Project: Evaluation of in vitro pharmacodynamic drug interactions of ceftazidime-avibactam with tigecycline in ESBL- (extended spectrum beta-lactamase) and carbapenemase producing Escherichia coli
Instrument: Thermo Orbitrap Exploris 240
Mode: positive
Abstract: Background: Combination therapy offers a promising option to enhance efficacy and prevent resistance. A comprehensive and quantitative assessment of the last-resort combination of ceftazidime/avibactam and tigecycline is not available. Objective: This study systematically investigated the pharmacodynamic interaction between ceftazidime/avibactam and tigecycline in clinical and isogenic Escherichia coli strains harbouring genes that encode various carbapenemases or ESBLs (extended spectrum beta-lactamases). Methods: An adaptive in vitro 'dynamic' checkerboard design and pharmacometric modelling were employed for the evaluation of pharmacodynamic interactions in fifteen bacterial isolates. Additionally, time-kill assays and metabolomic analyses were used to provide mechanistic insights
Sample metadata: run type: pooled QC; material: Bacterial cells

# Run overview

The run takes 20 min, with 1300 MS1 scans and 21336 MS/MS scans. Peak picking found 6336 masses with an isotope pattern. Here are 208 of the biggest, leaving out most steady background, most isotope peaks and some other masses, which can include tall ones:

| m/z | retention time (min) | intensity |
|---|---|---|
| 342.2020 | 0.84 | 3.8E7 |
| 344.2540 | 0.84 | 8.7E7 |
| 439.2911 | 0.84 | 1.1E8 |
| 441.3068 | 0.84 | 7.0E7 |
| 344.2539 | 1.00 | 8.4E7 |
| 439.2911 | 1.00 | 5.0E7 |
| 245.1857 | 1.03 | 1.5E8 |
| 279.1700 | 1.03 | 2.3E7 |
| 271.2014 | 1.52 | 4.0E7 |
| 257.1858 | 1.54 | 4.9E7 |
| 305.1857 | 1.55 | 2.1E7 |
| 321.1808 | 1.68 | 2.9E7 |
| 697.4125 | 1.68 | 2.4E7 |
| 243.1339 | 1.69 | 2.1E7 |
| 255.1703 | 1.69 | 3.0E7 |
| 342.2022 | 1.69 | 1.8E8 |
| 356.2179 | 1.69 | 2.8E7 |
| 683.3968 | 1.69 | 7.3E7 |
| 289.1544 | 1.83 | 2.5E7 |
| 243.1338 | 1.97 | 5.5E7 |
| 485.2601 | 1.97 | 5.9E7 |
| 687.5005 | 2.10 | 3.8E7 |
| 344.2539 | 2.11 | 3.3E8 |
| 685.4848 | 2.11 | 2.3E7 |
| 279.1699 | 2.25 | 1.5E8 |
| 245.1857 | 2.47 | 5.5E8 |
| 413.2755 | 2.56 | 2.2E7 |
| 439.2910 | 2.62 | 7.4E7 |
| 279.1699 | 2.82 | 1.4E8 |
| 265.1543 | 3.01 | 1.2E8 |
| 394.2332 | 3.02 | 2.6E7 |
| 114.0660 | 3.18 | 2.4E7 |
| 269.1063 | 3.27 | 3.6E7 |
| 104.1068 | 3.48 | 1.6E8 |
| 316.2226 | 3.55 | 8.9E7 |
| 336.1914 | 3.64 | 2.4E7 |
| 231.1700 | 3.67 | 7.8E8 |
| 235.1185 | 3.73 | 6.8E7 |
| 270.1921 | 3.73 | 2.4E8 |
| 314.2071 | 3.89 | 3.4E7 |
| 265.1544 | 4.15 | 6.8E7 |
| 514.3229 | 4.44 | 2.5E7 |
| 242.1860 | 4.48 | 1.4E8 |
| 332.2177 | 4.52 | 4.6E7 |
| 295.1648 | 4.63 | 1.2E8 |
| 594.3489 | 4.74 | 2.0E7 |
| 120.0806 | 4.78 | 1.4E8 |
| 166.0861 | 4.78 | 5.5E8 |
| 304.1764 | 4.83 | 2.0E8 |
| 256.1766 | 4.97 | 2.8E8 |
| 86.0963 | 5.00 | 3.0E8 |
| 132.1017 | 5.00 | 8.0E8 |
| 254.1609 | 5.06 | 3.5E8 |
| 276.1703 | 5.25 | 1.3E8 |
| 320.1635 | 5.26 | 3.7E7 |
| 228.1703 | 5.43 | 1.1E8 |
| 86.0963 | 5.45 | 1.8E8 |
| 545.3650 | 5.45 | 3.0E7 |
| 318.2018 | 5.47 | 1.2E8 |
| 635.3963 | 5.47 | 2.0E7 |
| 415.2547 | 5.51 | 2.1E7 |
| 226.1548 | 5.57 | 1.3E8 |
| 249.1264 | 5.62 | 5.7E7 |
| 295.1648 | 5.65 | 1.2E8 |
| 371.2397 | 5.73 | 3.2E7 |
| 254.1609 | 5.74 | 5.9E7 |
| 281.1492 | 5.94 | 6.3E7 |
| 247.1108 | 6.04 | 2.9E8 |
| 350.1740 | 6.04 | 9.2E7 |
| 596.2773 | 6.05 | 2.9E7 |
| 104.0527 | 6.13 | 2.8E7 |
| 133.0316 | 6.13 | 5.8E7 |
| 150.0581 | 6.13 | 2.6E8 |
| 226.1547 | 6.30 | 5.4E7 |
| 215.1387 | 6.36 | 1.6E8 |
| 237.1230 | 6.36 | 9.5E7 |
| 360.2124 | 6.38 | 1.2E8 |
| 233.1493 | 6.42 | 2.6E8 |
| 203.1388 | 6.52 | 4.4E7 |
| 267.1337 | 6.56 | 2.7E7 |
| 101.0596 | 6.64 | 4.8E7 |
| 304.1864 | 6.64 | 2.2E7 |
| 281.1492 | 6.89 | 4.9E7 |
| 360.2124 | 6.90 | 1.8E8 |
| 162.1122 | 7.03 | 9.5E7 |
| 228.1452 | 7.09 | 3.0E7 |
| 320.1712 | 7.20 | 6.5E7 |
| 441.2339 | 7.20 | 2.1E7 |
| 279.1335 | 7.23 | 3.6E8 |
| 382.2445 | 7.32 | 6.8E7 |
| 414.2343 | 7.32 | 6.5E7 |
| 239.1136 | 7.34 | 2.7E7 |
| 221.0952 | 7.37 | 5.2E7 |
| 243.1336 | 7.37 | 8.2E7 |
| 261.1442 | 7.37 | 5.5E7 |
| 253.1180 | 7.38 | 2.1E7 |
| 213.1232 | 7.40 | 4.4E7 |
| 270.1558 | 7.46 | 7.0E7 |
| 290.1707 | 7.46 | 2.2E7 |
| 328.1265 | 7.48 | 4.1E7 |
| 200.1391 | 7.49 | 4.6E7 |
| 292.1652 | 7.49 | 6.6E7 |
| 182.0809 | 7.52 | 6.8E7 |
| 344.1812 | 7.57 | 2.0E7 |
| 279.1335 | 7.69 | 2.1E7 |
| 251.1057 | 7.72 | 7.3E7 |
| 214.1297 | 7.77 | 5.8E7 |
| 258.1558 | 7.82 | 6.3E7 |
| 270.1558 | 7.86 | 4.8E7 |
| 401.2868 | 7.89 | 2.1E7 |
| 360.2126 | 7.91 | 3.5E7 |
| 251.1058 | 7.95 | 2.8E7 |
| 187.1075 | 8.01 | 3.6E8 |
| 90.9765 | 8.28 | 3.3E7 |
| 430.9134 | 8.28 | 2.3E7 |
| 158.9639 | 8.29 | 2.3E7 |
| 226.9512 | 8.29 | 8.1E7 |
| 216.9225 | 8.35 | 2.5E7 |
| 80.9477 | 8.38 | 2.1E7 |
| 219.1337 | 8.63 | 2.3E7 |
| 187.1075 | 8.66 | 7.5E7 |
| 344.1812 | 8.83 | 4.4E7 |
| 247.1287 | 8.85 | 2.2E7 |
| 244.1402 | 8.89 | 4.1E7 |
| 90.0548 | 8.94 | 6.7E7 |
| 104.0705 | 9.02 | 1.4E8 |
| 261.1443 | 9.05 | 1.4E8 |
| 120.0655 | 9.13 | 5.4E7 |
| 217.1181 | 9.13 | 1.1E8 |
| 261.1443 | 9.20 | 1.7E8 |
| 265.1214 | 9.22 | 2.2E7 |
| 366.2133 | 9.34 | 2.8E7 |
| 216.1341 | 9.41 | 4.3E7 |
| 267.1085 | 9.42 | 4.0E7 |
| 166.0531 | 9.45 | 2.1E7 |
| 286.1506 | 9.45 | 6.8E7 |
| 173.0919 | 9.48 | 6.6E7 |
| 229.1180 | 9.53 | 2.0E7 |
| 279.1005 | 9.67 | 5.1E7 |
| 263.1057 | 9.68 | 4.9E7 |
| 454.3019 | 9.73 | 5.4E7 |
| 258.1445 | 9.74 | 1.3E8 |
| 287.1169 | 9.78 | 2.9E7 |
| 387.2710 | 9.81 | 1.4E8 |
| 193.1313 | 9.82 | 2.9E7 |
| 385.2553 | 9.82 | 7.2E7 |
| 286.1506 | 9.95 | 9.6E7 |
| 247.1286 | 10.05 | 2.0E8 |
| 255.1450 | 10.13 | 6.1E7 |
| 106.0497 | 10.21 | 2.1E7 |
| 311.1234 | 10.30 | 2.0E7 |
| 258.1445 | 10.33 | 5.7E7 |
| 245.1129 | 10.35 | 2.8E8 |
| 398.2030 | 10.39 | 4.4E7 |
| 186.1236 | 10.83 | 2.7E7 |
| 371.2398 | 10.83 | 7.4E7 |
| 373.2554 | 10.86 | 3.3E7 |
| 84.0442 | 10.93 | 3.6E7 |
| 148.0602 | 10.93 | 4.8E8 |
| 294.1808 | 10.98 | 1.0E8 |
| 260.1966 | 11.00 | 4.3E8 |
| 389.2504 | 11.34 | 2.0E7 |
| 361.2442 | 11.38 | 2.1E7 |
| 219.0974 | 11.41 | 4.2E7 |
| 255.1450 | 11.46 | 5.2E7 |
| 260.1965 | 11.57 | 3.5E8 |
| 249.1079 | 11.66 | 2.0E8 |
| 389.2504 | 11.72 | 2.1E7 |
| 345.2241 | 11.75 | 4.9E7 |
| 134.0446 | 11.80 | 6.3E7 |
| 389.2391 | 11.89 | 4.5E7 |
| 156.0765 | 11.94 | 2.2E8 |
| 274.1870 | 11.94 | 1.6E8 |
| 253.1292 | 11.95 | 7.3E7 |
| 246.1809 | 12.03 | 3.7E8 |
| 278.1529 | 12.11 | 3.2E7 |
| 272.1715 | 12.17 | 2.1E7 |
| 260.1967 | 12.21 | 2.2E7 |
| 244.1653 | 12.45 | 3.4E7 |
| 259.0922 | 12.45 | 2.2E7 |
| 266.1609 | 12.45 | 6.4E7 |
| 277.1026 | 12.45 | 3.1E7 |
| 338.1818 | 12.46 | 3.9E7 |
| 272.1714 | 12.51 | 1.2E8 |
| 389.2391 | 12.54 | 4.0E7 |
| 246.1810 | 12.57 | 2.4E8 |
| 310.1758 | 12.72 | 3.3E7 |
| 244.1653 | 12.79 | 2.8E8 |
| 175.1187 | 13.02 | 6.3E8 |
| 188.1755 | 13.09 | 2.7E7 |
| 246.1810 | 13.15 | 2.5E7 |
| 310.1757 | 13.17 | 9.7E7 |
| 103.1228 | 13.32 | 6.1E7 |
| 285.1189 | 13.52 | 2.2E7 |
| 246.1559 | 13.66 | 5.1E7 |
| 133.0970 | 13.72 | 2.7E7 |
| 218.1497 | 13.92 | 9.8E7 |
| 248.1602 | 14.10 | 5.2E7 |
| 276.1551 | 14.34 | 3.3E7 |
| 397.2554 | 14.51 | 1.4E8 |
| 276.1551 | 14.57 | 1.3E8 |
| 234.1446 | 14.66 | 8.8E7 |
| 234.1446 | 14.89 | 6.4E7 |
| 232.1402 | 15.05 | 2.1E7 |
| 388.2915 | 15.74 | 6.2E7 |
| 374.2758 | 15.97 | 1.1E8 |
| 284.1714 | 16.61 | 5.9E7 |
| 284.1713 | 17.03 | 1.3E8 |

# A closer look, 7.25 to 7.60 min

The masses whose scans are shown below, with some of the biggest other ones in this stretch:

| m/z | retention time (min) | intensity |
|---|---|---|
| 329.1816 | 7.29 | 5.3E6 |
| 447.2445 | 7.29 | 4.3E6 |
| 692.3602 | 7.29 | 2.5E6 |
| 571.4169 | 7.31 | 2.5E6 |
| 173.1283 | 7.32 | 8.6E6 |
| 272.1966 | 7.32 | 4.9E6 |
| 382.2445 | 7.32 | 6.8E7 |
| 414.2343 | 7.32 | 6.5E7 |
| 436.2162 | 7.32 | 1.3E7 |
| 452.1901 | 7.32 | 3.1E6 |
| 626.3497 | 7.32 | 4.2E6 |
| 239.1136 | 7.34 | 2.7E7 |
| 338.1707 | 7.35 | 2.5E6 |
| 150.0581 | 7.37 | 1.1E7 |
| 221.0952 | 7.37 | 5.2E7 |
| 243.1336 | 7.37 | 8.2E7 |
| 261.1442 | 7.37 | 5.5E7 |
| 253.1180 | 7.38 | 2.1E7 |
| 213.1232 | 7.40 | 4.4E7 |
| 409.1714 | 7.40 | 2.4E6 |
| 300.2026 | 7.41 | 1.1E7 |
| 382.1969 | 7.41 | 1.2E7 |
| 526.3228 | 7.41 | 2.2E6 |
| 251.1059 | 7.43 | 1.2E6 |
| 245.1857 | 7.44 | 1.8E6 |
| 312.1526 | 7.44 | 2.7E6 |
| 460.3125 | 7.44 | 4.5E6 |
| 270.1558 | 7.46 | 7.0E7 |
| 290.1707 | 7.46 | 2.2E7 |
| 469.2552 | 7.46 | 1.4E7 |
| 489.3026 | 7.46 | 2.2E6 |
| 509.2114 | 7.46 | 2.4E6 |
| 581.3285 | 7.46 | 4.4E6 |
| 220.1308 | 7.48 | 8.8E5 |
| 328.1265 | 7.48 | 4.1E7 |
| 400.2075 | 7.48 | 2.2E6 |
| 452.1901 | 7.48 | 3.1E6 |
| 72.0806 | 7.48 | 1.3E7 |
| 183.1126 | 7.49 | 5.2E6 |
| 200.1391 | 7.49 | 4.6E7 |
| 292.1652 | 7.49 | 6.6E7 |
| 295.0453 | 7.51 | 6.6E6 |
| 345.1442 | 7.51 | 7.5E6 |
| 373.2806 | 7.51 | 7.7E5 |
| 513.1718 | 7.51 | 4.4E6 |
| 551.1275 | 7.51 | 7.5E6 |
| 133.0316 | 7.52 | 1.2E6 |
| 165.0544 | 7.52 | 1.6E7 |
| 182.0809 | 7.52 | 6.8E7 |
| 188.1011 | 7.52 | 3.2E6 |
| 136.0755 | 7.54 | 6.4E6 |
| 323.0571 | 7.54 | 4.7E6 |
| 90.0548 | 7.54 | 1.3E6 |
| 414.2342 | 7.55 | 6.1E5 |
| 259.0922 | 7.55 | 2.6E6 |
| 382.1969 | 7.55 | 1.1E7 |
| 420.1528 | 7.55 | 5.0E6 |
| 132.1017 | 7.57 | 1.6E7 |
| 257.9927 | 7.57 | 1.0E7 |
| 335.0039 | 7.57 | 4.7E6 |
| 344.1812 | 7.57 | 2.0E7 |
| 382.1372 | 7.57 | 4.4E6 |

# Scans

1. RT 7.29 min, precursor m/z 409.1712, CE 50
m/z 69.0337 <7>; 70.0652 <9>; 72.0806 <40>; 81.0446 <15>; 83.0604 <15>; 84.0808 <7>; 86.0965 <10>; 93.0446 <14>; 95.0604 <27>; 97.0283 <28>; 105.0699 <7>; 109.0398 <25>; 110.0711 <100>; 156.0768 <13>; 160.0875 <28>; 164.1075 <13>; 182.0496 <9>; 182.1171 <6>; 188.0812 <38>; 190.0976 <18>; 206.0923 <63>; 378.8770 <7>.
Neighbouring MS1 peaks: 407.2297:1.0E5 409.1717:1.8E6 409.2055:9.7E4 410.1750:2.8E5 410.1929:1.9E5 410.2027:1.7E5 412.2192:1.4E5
Precursor loses C8H13NO5 to 206.0923. Low-mass fragments fit 156.0768 C6H10N3O2+, 110.0711 C5H8N3+, 109.0398 C5H5N2O+, 105.0699 C8H9+, 97.0283 C5H5O2+, 95.0604 C5H7N2+, 93.0446 C5H5N2+, 86.0965 C5H12N+, 84.0808 C5H10N+, 83.0604 C4H7N2+, 81.0446 C4H5N2+, 72.0806 C4H10N+, 70.0652 C4H8N+, 69.0337 C4H5O+. Commonly read as 110.0711 (histidine immonium), though other structures fit. Formula candidates: C18H25N4O7+, score 0.33. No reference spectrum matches.

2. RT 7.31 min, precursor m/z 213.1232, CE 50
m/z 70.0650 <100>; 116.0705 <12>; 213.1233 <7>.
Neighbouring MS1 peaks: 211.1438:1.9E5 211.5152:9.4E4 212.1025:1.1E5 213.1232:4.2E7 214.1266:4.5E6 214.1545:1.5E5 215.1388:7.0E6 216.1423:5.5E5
[M+H]+ of C10H16N2O3; a weak lead is Pro-Pro, O=C(O)C1CCCN1C(=O)C1CCCN1 or something close to it.
Annotated peaks: m/z 213.1233 precursor | m/z 116.0705 C5H10NO2+ (loss of C5H7NO) | m/z 70.0650 C4H8N+ (loss of C6H9NO3)

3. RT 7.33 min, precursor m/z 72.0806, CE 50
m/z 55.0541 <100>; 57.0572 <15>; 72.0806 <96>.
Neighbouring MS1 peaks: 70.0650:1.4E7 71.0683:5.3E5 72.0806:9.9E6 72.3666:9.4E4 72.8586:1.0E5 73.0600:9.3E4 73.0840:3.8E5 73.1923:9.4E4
The ion is C4H10N+.
Annotated peaks: m/z 72.0806 precursor | m/z 55.0541 C4H7+ (loss of NH3)

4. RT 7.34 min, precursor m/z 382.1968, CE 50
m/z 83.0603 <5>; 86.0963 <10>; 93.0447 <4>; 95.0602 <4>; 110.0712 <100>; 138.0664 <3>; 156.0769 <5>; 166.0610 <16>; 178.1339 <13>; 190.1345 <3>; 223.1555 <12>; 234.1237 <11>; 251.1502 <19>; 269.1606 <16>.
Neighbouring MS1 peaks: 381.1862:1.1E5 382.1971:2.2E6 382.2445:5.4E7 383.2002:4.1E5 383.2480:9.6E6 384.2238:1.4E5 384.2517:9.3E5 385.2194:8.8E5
Ion C18H28N3O6+, likely [M+H]+ of C18H27N3O6; structure open. A better scan would help confirm this. The spectrum may be mixed.
Candidates for C18H27N3O6 [M+H]+, with the chance of each: Thr-Val-Tyr, CC(C)C(NC(=O)C(N)C(C)O)C(=O)NC(Cc1ccc(O)cc1)C(=O)O, p=0.47 | Val-Thr-Tyr, CC(C)C(N)C(=O)NC(C(=O)NC(Cc1ccc(O)cc1)C(=O)O)C(C)O, p=0.04 | not listed, p=0.49
Annotated peaks: m/z 234.1237 C12H16N3O2+ (loss of C6H12O4) | m/z 223.1555 C13H21NO2+• | m/z 178.1339 C10H16N3+ | m/z 166.0610 C7H8N3O2+ | m/z 156.0769 C6H10N3O2+ | m/z 110.0712 C5H8N3+ | m/z 95.0602 C5H7N2+ | m/z 93.0447 C5H5N2+ | m/z 86.0963 C5H12N+ | m/z 83.0603 C4H7N2+

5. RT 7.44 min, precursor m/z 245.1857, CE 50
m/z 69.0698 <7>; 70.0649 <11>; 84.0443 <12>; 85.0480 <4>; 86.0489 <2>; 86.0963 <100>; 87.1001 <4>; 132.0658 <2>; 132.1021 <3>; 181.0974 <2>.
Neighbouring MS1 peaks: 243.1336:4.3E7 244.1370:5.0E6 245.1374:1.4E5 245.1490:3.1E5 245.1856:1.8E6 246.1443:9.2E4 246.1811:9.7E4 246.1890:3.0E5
[M+H]+ of C12H24N2O3; a weak lead is H-Leu-Ile-OH, CCC(C)C(NC(=O)C(N)CC(C)C)C(=O)O or something close to it. Likely class: Carboxylic acids and derivatives.
Annotated peaks: m/z 86.0963 C5H12N+ (loss of C7H13NO3) | m/z 84.0443 C4H6NO+ (loss of C8H19NO2) | m/z 70.0649 C4H8N+ (loss of C8H17NO3) | m/z 69.0698 C5H9+ (loss of C7H16N2O3)

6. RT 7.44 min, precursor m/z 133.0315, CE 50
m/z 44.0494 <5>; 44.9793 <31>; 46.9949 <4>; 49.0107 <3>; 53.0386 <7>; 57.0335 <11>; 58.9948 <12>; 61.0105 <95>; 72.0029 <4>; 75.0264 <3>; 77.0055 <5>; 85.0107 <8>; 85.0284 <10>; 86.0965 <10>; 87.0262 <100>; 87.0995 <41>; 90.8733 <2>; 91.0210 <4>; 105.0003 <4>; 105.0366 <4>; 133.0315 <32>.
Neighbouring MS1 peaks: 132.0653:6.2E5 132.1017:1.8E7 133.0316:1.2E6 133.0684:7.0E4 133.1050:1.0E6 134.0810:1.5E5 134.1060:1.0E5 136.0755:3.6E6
Precursor loses CH2O2 to 87.0262. Low-mass fragments fit 85.0284 C4H5O2+, 57.0335 C3H5O+, 53.0386 C4H5+. No formula scored well. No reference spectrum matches. The spectrum may be mixed.

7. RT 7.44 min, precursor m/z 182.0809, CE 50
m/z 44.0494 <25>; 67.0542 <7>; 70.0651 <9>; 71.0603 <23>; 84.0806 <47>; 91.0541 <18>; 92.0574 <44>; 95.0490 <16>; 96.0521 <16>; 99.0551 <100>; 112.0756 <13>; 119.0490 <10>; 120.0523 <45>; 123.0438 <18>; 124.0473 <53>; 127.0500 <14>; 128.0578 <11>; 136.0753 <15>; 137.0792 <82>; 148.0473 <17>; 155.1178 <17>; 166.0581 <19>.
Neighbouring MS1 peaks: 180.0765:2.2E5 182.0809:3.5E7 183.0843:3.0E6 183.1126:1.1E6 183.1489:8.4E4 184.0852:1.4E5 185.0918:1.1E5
The ion is C9H12NO3+. Possibly formed in the source. Some main peaks are unassigned, so the spectrum may be mixed.

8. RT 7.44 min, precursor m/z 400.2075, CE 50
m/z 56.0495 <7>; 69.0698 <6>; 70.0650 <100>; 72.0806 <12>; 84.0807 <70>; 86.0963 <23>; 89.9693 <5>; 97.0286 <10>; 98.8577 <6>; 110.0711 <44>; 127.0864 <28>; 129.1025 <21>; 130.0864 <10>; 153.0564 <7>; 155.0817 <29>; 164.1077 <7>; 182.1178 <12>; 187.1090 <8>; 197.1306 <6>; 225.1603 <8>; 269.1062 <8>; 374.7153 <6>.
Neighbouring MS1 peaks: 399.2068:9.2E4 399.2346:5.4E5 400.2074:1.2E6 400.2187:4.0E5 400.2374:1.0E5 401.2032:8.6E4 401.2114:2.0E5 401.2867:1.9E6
Ion formula probably C18H30N3O7+. This ion alone may not settle the call.
Annotated peaks: m/z 225.1603 C12H21N2O2+ (loss of C6H9NO5) | m/z 182.1178 C10H16NO2+ | m/z 164.1077 C10H14NO+ | m/z 155.0817 C7H11N2O2+ | m/z 130.0864 C6H12NO2+ | m/z 129.1025 C6H13N2O+ | m/z 127.0864 C6H11N2O+ | m/z 110.0711 C5H8N3+ | m/z 97.0286 C5H5O2+ | m/z 86.0963 C5H12N+ | m/z 84.0807 C5H10N+ | m/z 72.0806 C4H10N+ | m/z 70.0650 C4H8N+ | m/z 69.0698 C5H9+ | m/z 56.0495 C3H6N+

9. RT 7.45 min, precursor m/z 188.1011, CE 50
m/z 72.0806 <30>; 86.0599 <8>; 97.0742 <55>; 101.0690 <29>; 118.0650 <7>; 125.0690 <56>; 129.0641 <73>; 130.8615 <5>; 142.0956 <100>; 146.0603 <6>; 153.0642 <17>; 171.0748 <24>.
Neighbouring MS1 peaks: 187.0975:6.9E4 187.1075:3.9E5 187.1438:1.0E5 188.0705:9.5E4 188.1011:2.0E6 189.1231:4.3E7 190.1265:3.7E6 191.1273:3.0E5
Precursor loses NH3 to 171.0748, H2O + NH3 to 153.0642, CH2O2 to 142.0956. Low-mass fragments fit 86.0599 C4H8NO+, 72.0806 C4H10N+. No formula scored well. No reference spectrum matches.

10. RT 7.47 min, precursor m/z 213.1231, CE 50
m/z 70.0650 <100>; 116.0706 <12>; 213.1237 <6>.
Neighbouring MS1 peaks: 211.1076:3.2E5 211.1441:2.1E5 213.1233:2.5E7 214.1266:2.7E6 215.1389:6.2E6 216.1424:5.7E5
[M+H]+ of C10H16N2O3; a weak lead is Pro-Pro, O=C(O)C1CCCN1C(=O)C1CCCN1 or something close to it.
Annotated peaks: m/z 213.1237 precursor | m/z 116.0706 C5H10NO2+ (loss of C5H7NO) | m/z 70.0650 C4H8N+ (loss of C6H9NO3)

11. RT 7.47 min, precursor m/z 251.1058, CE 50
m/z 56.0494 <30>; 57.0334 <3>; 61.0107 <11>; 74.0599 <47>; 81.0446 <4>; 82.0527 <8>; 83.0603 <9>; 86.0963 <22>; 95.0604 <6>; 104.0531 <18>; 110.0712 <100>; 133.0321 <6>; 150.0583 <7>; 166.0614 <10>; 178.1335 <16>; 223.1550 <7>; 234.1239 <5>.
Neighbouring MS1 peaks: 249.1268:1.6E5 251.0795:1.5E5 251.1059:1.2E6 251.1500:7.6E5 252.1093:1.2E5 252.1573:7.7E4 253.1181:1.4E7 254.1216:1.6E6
Ion formula probably C9H19N2O4S+. Likely class: Carboxylic acids and derivatives.
Annotated peaks: m/z 150.0583 C5H12NO2S+ (loss of C4H7NO2) | m/z 133.0321 C5H9O2S+ (loss of C4H10N2O2) | m/z 104.0531 C4H10NS+ (loss of C5H9NO4) | m/z 95.0604 C5H7N2+ | m/z 86.0963 C5H12N+ (loss of C4H7NO4S) | m/z 83.0603 C4H7N2+ (loss of C5H12O4S) | m/z 81.0446 C4H5N2+ | m/z 74.0599 C3H8NO+ (loss of C6H11NO3S) | m/z 61.0107 C2H5S+ (loss of C7H14N2O4) | m/z 56.0494 C3H6N+ (loss of C6H13NO4S)

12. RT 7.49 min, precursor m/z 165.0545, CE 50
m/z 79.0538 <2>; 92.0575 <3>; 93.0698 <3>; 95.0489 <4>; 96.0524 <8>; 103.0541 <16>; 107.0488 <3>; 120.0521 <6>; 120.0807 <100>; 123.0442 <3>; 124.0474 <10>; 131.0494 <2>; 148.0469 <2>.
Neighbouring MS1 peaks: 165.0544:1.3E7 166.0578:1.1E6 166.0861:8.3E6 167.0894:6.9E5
Low-mass fragments fit 103.0541 C8H7+. No formula scored well. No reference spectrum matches.

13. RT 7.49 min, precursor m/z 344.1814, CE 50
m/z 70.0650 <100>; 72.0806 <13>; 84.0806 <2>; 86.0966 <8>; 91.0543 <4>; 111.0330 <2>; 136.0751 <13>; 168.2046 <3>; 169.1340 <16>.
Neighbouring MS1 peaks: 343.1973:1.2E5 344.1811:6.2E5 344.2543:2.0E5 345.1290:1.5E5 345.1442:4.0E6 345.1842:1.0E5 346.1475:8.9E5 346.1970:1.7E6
[M+H]+ of C15H25N3O6; probably Pro-Val-Glu, CC(C)C(NC(=O)C1CCCN1)C(=O)NC(CCC(=O)O)C(=O)O or a near isomer.
Annotated peaks: m/z 169.1340 C9H17N2O+ (loss of C6H9NO5) | m/z 136.0751 C8H10NO+ | m/z 91.0543 C7H7+ | m/z 86.0966 C5H12N+ | m/z 72.0806 C4H10N+ | m/z 70.0650 C4H8N+

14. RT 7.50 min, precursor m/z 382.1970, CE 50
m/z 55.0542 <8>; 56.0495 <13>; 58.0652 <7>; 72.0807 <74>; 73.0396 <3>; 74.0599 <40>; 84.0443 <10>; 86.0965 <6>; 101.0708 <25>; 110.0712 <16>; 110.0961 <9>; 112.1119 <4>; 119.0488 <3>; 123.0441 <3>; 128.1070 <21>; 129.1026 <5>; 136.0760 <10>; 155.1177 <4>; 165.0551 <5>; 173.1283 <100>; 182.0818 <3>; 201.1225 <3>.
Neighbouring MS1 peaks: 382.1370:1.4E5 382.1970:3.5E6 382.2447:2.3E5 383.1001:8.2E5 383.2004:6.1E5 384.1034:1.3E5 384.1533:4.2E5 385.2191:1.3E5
Ion C18H28N3O6+, likely [M+H]+ of C18H27N3O6; structure open.
Candidates for C18H27N3O6 [M+H]+, with the chance of each: Thr-Val-Tyr, CC(C)C(NC(=O)C(N)C(C)O)C(=O)NC(Cc1ccc(O)cc1)C(=O)O, p=0.50 | Val-Thr-Tyr, CC(C)C(N)C(=O)NC(C(=O)NC(Cc1ccc(O)cc1)C(=O)O)C(C)O, p=0.04 | not listed, p=0.46
Annotated peaks: m/z 173.1283 C8H17N2O2+ | m/z 165.0551 C9H9O3+ | m/z 136.0760 C8H10NO+ | m/z 129.1026 C6H13N2O+ | m/z 128.1070 C7H14NO+ | m/z 112.1119 C7H14N+ | m/z 110.0961 C7H12N+ | m/z 110.0712 C5H8N3+ | m/z 101.0708 C4H9N2O+ | m/z 86.0965 C5H12N+ | m/z 84.0443 C4H6NO+ | m/z 74.0599 C3H8NO+ | m/z 72.0807 C4H10N+ | m/z 58.0652 C3H8N+ | m/z 56.0495 C3H6N+ | m/z 55.0542 C4H7+

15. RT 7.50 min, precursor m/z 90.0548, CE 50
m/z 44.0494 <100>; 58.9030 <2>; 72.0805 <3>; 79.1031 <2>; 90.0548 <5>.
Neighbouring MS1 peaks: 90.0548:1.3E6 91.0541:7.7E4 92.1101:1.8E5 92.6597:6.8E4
The ion is C3H8NO2+.
Candidates for C3H7NO2 [M+H]+, with the chance of each: Alanine, CC(N)C(=O)O, p=0.05 | Sarcosine, CNCC(=O)O, p=0.05 | beta-Alanine, NCCC(=O)O, p=0.04 | not listed, p=0.86
Annotated peaks: m/z 90.0548 precursor | m/z 44.0494 C2H6N+ (loss of CH2O2)

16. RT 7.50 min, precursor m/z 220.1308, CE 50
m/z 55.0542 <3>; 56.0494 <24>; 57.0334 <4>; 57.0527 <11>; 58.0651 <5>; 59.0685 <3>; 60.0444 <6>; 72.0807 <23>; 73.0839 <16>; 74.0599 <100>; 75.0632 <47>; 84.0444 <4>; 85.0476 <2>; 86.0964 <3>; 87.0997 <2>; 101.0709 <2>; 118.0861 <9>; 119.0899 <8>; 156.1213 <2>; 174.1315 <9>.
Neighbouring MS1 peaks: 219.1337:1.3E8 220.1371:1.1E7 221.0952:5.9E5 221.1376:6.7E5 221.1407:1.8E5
Low-mass fragments fit 118.0861 C5H12NO2+, 74.0599 C3H8NO+, 72.0807 C4H10N+, 60.0444 C2H6NO+, 56.0494 C3H6N+. No formula scored well. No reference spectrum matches. The spectrum may be mixed.

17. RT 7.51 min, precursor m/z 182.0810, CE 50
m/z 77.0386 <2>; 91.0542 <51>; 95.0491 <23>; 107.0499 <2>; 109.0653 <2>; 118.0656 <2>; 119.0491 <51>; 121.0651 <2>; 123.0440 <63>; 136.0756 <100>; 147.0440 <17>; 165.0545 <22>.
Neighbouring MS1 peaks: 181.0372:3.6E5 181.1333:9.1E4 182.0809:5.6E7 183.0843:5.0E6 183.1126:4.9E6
[M+H]+, C9H11NO3, NC(Cc1ccc(O)cc1)C(=O)O, Tyrosine [level 2].
Annotated peaks: m/z 165.0545 C9H9O3+ (loss of NH3) | m/z 147.0440 C9H7O2+ (loss of H2O + NH3) | m/z 136.0756 C8H10NO+ (loss of CH2O2) | m/z 123.0440 C7H7O2+ (loss of C2H5NO) | m/z 121.0651 C8H9O+ (loss of CH3NO2) | m/z 119.0491 C8H7O+ (loss of CH5NO2) | m/z 109.0653 C7H9O+ (loss of C2H3NO2) | m/z 107.0499 C7H7O+ (loss of C2H5NO2) | m/z 95.0491 C6H7O+ (loss of C3H5NO2) | m/z 91.0542 C7H7+ (loss of C2H5NO3) | m/z 77.0386 C6H5+ (loss of C3H7NO3)

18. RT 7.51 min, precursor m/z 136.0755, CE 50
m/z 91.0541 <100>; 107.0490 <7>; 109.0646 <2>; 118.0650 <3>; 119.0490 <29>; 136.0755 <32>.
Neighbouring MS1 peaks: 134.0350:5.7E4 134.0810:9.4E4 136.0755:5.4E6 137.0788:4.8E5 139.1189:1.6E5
Appears at about the same time as scan 17, whose fragments include this mass, so it may be a piece broken off in the ion source. Without that clue: The ion is C8H10NO+. Possibly formed in the source.
Annotated peaks: m/z 136.0755 precursor | m/z 119.0490 C8H7O+ (loss of NH3) | m/z 107.0490 C7H7O+ (loss of CH3N) | m/z 91.0541 C7H7+ (loss of CH3NO)

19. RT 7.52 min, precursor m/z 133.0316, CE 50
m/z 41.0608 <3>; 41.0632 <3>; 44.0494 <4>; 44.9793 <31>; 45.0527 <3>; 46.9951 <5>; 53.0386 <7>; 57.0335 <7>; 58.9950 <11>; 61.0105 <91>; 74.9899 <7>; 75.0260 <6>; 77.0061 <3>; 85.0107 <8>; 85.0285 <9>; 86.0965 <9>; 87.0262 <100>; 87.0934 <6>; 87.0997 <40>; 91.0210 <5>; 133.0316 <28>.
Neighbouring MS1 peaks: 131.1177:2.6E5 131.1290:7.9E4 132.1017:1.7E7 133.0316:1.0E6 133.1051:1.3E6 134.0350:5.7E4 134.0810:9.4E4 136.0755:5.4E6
Ion C5H9O2S+, likely [M+H]+ of C5H8O2S; structure open. The spectrum may be mixed.
Candidates for C5H8O2S [M+H]+, with the chance of each: 3-methylsulfanyloxolan-2-one, CSC1CCOC1=O, p=0.19 | not listed, p=0.81
Annotated peaks: m/z 133.0316 precursor | m/z 91.0210 C3H7OS+ (loss of C2H2O) | m/z 87.0262 C4H7S+ (loss of CH2O2) | m/z 85.0285 C4H5O2+ (loss of CH4S) | m/z 85.0107 C4H5S+ (loss of CH4O2) | m/z 75.0260 C3H7S+ (loss of C2H2O2) | m/z 74.9899 C2H3OS+ (loss of C3H6O) | m/z 61.0105 C2H5S+ (loss of C3H4O2) | m/z 58.9950 C2H3S+ (loss of C3H6O2) | m/z 57.0335 C3H5O+ (loss of C2H4OS) | m/z 53.0386 C4H5+ (loss of CH4O2S) | m/z 46.9951 CH3S+ (loss of C4H6O2) | m/z 44.9793 CHS+ (loss of C4H8O2)

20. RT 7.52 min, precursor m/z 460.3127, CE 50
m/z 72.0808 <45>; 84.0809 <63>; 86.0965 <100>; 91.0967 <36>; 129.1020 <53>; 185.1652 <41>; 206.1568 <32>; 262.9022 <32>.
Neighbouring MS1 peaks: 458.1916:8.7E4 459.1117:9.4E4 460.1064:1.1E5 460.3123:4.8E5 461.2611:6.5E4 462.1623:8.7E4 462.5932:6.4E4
Ion C21H42N5O6+, likely [M+H]+ of C21H41N5O6; structure open.
Annotated peaks: m/z 185.1652 C10H21N2O+ | m/z 129.1020 C6H13N2O+ | m/z 86.0965 C5H12N+ | m/z 84.0809 C5H10N+ | m/z 72.0808 C4H10N+

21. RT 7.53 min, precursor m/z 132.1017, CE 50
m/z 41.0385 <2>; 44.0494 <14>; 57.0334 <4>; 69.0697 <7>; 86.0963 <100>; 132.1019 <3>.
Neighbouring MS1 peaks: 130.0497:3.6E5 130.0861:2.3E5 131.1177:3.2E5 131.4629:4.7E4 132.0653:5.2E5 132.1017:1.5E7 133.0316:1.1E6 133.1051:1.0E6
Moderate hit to Leucine, CC(C)CC(N)C(=O)O; C6H13NO2 as [M+H]+. The formula is firmer than the structure. Alternative with the same formula: Norleucine (CCCCC(N)C(=O)O).
Annotated peaks: m/z 132.1019 precursor | m/z 86.0963 C5H12N+ (loss of CH2O2) | m/z 69.0697 C5H9+ (loss of CH5NO2) | m/z 44.0494 C2H6N+ (loss of C4H8O2) | m/z 41.0385 C3H5+ (loss of C3H9NO2)

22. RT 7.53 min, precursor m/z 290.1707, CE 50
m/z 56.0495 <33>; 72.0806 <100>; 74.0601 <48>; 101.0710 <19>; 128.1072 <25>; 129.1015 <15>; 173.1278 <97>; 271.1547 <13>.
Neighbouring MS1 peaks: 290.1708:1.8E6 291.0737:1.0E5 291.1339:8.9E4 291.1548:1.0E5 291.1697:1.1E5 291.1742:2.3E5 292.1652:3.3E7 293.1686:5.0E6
[M+H]+ of C12H23N3O5; a weak lead is Thr-Val-Ala, CC(NC(=O)C(NC(=O)C(N)C(C)O)C(C)C)C(=O)O or something close to it.
Annotated peaks: m/z 173.1278 C8H17N2O2+ (loss of C4H7NO3) | m/z 129.1015 C6H13N2O+ (loss of C6H11NO4) | m/z 128.1072 C7H14NO+ (loss of C5H10N2O4) | m/z 101.0710 C4H9N2O+ (loss of C8H15NO4) | m/z 74.0601 C3H8NO+ | m/z 72.0806 C4H10N+ | m/z 56.0495 C3H6N+

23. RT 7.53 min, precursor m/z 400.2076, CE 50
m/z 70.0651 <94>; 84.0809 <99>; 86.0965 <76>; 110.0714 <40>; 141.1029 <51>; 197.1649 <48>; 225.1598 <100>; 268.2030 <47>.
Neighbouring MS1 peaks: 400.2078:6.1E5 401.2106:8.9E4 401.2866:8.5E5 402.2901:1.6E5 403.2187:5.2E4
Ion formula probably C18H30N3O7+. This ion alone may not settle the call.
Annotated peaks: m/z 225.1598 C12H21N2O2+ (loss of C6H9NO5) | m/z 197.1649 C11H21N2O+ | m/z 141.1029 C7H13N2O+ | m/z 110.0714 C5H8N3+ | m/z 86.0965 C5H12N+ | m/z 84.0809 C5H10N+ | m/z 70.0651 C4H8N+

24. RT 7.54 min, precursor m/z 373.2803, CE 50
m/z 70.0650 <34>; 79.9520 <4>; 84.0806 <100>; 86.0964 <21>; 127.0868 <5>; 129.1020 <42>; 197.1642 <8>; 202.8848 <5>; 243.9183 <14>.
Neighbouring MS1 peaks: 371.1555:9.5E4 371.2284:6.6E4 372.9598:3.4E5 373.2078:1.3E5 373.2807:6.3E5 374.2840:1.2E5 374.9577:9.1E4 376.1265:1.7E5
[M+H]+ of C18H36N4O4; a weak lead is Leu-Lys-Leu, CC(C)CC(N)C(=O)NC(CCCCN)C(=O)NC(CC(C)C)C(=O)O or something close to it.
Annotated peaks: m/z 197.1642 C11H21N2O+ (loss of C7H16N2O3) | m/z 129.1020 C6H13N2O+ | m/z 127.0868 C6H11N2O+ | m/z 86.0964 C5H12N+ | m/z 84.0806 C5H10N+ | m/z 70.0650 C4H8N+

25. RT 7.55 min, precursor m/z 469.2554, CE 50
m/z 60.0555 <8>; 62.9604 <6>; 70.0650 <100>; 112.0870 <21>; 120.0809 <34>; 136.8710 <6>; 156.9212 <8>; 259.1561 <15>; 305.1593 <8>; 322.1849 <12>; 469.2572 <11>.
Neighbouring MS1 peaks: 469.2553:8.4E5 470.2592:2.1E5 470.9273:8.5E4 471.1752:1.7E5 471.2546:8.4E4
[M+H]+ of C24H32N6O4; a weak lead is Arg-Phe-Phe, NC(N)=NCCCC(N)C(=O)NC(Cc1ccccc1)C(=O)NC(Cc1ccccc1)C(=O)O or something close to it.
Annotated peaks: m/z 469.2572 precursor | m/z 120.0809 C8H10N+ | m/z 112.0870 C5H10N3+ | m/z 70.0650 C4H8N+

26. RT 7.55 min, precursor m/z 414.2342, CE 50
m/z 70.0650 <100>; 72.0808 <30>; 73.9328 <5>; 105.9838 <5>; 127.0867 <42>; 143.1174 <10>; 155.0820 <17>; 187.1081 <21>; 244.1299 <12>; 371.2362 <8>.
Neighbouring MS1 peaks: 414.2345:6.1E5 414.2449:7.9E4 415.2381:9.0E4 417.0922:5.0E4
[M+H]+ of C18H31N5O6; a weak lead is CC(N)C(=O)NC(C(=O)NCC(=O)N1CCCC1C(=O)NC(C)C(=O)O)C(C)C or something close to it.
Candidates for C18H31N5O6 [M+H]+, with the chance of each: CC(N)C(=O)NC(C(=O)NCC(=O)N1CCCC1C(=O)NC(C)C(=O)O)C(C)C, p=0.39 | CC(NC(=O)C1CCCN1C(=O)CNC(=O)C(C)NC(=O)C(N)C(C)C)C(=O)O (in silico), p=0.03 | not listed, p=0.58
Annotated peaks: m/z 187.1081 C8H15N2O3+ | m/z 155.0820 C7H11N2O2+ | m/z 143.1174 C7H15N2O+ | m/z 127.0867 C6H11N2O+ | m/z 72.0808 C4H10N+ | m/z 70.0650 C4H8N+

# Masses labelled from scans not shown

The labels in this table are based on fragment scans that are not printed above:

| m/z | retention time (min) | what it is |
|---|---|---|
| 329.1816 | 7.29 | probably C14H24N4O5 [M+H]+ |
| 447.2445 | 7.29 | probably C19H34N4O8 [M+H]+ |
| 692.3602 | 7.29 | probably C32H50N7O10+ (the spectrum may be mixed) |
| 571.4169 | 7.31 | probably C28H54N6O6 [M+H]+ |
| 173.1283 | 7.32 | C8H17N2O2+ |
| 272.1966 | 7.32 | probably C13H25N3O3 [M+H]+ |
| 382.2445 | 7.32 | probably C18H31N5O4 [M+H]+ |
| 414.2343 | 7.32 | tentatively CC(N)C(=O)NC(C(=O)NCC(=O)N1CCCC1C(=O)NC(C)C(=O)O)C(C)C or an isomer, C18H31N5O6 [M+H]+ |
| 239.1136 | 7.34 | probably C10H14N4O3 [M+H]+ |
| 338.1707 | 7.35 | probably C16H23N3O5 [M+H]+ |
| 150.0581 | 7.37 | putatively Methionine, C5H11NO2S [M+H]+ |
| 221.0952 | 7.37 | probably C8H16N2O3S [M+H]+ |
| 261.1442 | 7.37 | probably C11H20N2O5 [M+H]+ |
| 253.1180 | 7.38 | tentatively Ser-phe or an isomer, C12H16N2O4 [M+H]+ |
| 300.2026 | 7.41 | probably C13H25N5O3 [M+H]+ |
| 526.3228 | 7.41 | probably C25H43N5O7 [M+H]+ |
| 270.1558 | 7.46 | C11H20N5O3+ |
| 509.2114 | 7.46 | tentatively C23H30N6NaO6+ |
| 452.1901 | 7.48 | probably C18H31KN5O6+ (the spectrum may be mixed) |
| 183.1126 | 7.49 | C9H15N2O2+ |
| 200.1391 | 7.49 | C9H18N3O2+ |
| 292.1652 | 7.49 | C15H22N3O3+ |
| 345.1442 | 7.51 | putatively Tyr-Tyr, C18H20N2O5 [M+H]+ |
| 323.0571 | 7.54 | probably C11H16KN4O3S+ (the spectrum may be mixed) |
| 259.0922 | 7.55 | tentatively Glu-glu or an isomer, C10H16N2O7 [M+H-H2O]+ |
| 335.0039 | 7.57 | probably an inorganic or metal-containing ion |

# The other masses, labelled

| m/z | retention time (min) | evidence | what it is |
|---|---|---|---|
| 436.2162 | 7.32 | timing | probably [M+Na]+ of the molecule that gives 414.2343 (C18H31N5O6) |
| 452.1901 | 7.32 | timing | probably [M+K]+ of the molecule that gives 414.2343 (C18H31N5O6) |
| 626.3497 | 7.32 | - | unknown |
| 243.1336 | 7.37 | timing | probably [M+H-H2O]+ of the molecule that gives 261.1442 (C11H20N2O5) |
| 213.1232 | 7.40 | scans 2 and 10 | tentatively Pro-Pro or an isomer, C10H16N2O3 [M+H]+ |
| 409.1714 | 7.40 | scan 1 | unknown |
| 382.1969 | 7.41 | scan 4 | probably C18H27N3O6 [M+H]+ (the spectrum may be mixed) |
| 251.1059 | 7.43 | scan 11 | tentatively C9H19N2O4S+ |
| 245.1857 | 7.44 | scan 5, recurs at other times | tentatively H-Leu-Ile-OH or an isomer, C12H24N2O3 [M+H]+ (perhaps background, or a peak's tail) |
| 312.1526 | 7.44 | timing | probably [M+Na]+ of the molecule that gives 290.1707 (tentatively Thr-Val-Ala or an isomer) |
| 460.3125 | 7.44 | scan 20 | probably C21H41N5O6 [M+H]+ |
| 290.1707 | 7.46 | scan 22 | tentatively Thr-Val-Ala or an isomer, C12H23N3O5 [M+H]+ |
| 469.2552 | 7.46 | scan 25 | tentatively Arg-Phe-Phe or an isomer, C24H32N6O4 [M+H]+ |
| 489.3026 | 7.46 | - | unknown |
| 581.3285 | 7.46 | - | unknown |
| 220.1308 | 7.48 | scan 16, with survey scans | probably an isotope peak of 219.1337 |
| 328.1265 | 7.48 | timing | probably [M+K]+ of the molecule that gives 290.1707 (tentatively Thr-Val-Ala or an isomer) |
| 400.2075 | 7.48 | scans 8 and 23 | tentatively C18H30N3O7+ |
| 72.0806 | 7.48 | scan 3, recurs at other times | C4H10N+ (perhaps background, or a peak's tail) |
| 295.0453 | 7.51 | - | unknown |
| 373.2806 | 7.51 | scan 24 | tentatively Leu-Lys-Leu or an isomer, C18H36N4O4 [M+H]+ |
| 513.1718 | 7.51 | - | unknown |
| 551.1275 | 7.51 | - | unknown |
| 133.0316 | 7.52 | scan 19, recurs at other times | probably C5H8O2S [M+H]+ (the spectrum may be mixed) (perhaps background, or a peak's tail) |
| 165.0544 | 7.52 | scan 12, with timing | probably [M+H-NH3]+ of the molecule that gives 182.0809 (putatively Tyrosine) |
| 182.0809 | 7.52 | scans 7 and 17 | putatively Tyrosine, C9H11NO3 [M+H]+ |
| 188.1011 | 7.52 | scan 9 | unknown |
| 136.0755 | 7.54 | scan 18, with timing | C8H10NO+, probably an in-source fragment of the molecule that gives 182.0809 (putatively Tyrosine) |
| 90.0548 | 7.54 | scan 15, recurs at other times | C3H8NO2+ (perhaps background, or a peak's tail) |
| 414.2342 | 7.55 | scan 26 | tentatively CC(N)C(=O)NC(C(=O)NCC(=O)N1CCCC1C(=O)NC(C)C(=O)O)C(C)C or an isomer, C18H31N5O6 [M+H]+ |
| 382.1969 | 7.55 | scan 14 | probably C18H27N3O6 [M+H]+ |
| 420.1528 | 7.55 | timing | probably [M+K]+ of the molecule that gives 382.1969 (C18H27N3O6) |
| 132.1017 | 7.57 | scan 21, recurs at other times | tentatively Leucine or an isomer, C6H13NO2 [M+H]+ (perhaps background, or a peak's tail) |
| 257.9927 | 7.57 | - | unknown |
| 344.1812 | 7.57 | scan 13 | likely Pro-Val-Glu or an isomer, C15H25N3O6 [M+H]+ |
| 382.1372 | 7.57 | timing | probably [M+K]+ of the molecule that gives 344.1812 (likely Pro-Val-Glu or an isomer) |

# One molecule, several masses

- At 7.32 min, 3 masses probably come from one molecule, tentatively CC(N)C(=O)NC(C(=O)NCC(=O)N1CCCC1C(=O)NC(C)C(=O)O)C(C)C or an isomer (C18H31N5O6): 414.2343 [M+H]+, 436.2162 [M+Na]+ and 452.1901 [M+K]+.
- At 7.37 min, 2 masses probably come from one molecule, C11H20N2O5: 261.1442 [M+H]+ and 243.1336 [M+H-H2O]+.
- At 7.46 min, 3 masses probably come from one molecule, tentatively Thr-Val-Ala or an isomer (C12H23N3O5): 290.1707 [M+H]+, 312.1526 [M+Na]+ and 328.1265 [M+K]+.
- At 7.52 min, 3 masses probably come from one molecule, putatively Tyrosine (C9H11NO3): 182.0809 [M+H]+, 165.0544 [M+H-NH3]+ and 136.0755 fragment.
- At 7.55 min, 2 masses probably come from one molecule, C18H27N3O6: 382.1969 [M+H]+ and 420.1528 [M+K]+.
- At 7.57 min, 2 masses probably come from one molecule, likely Pro-Val-Glu or an isomer (C15H25N3O6): 344.1812 [M+H]+ and 382.1372 [M+K]+.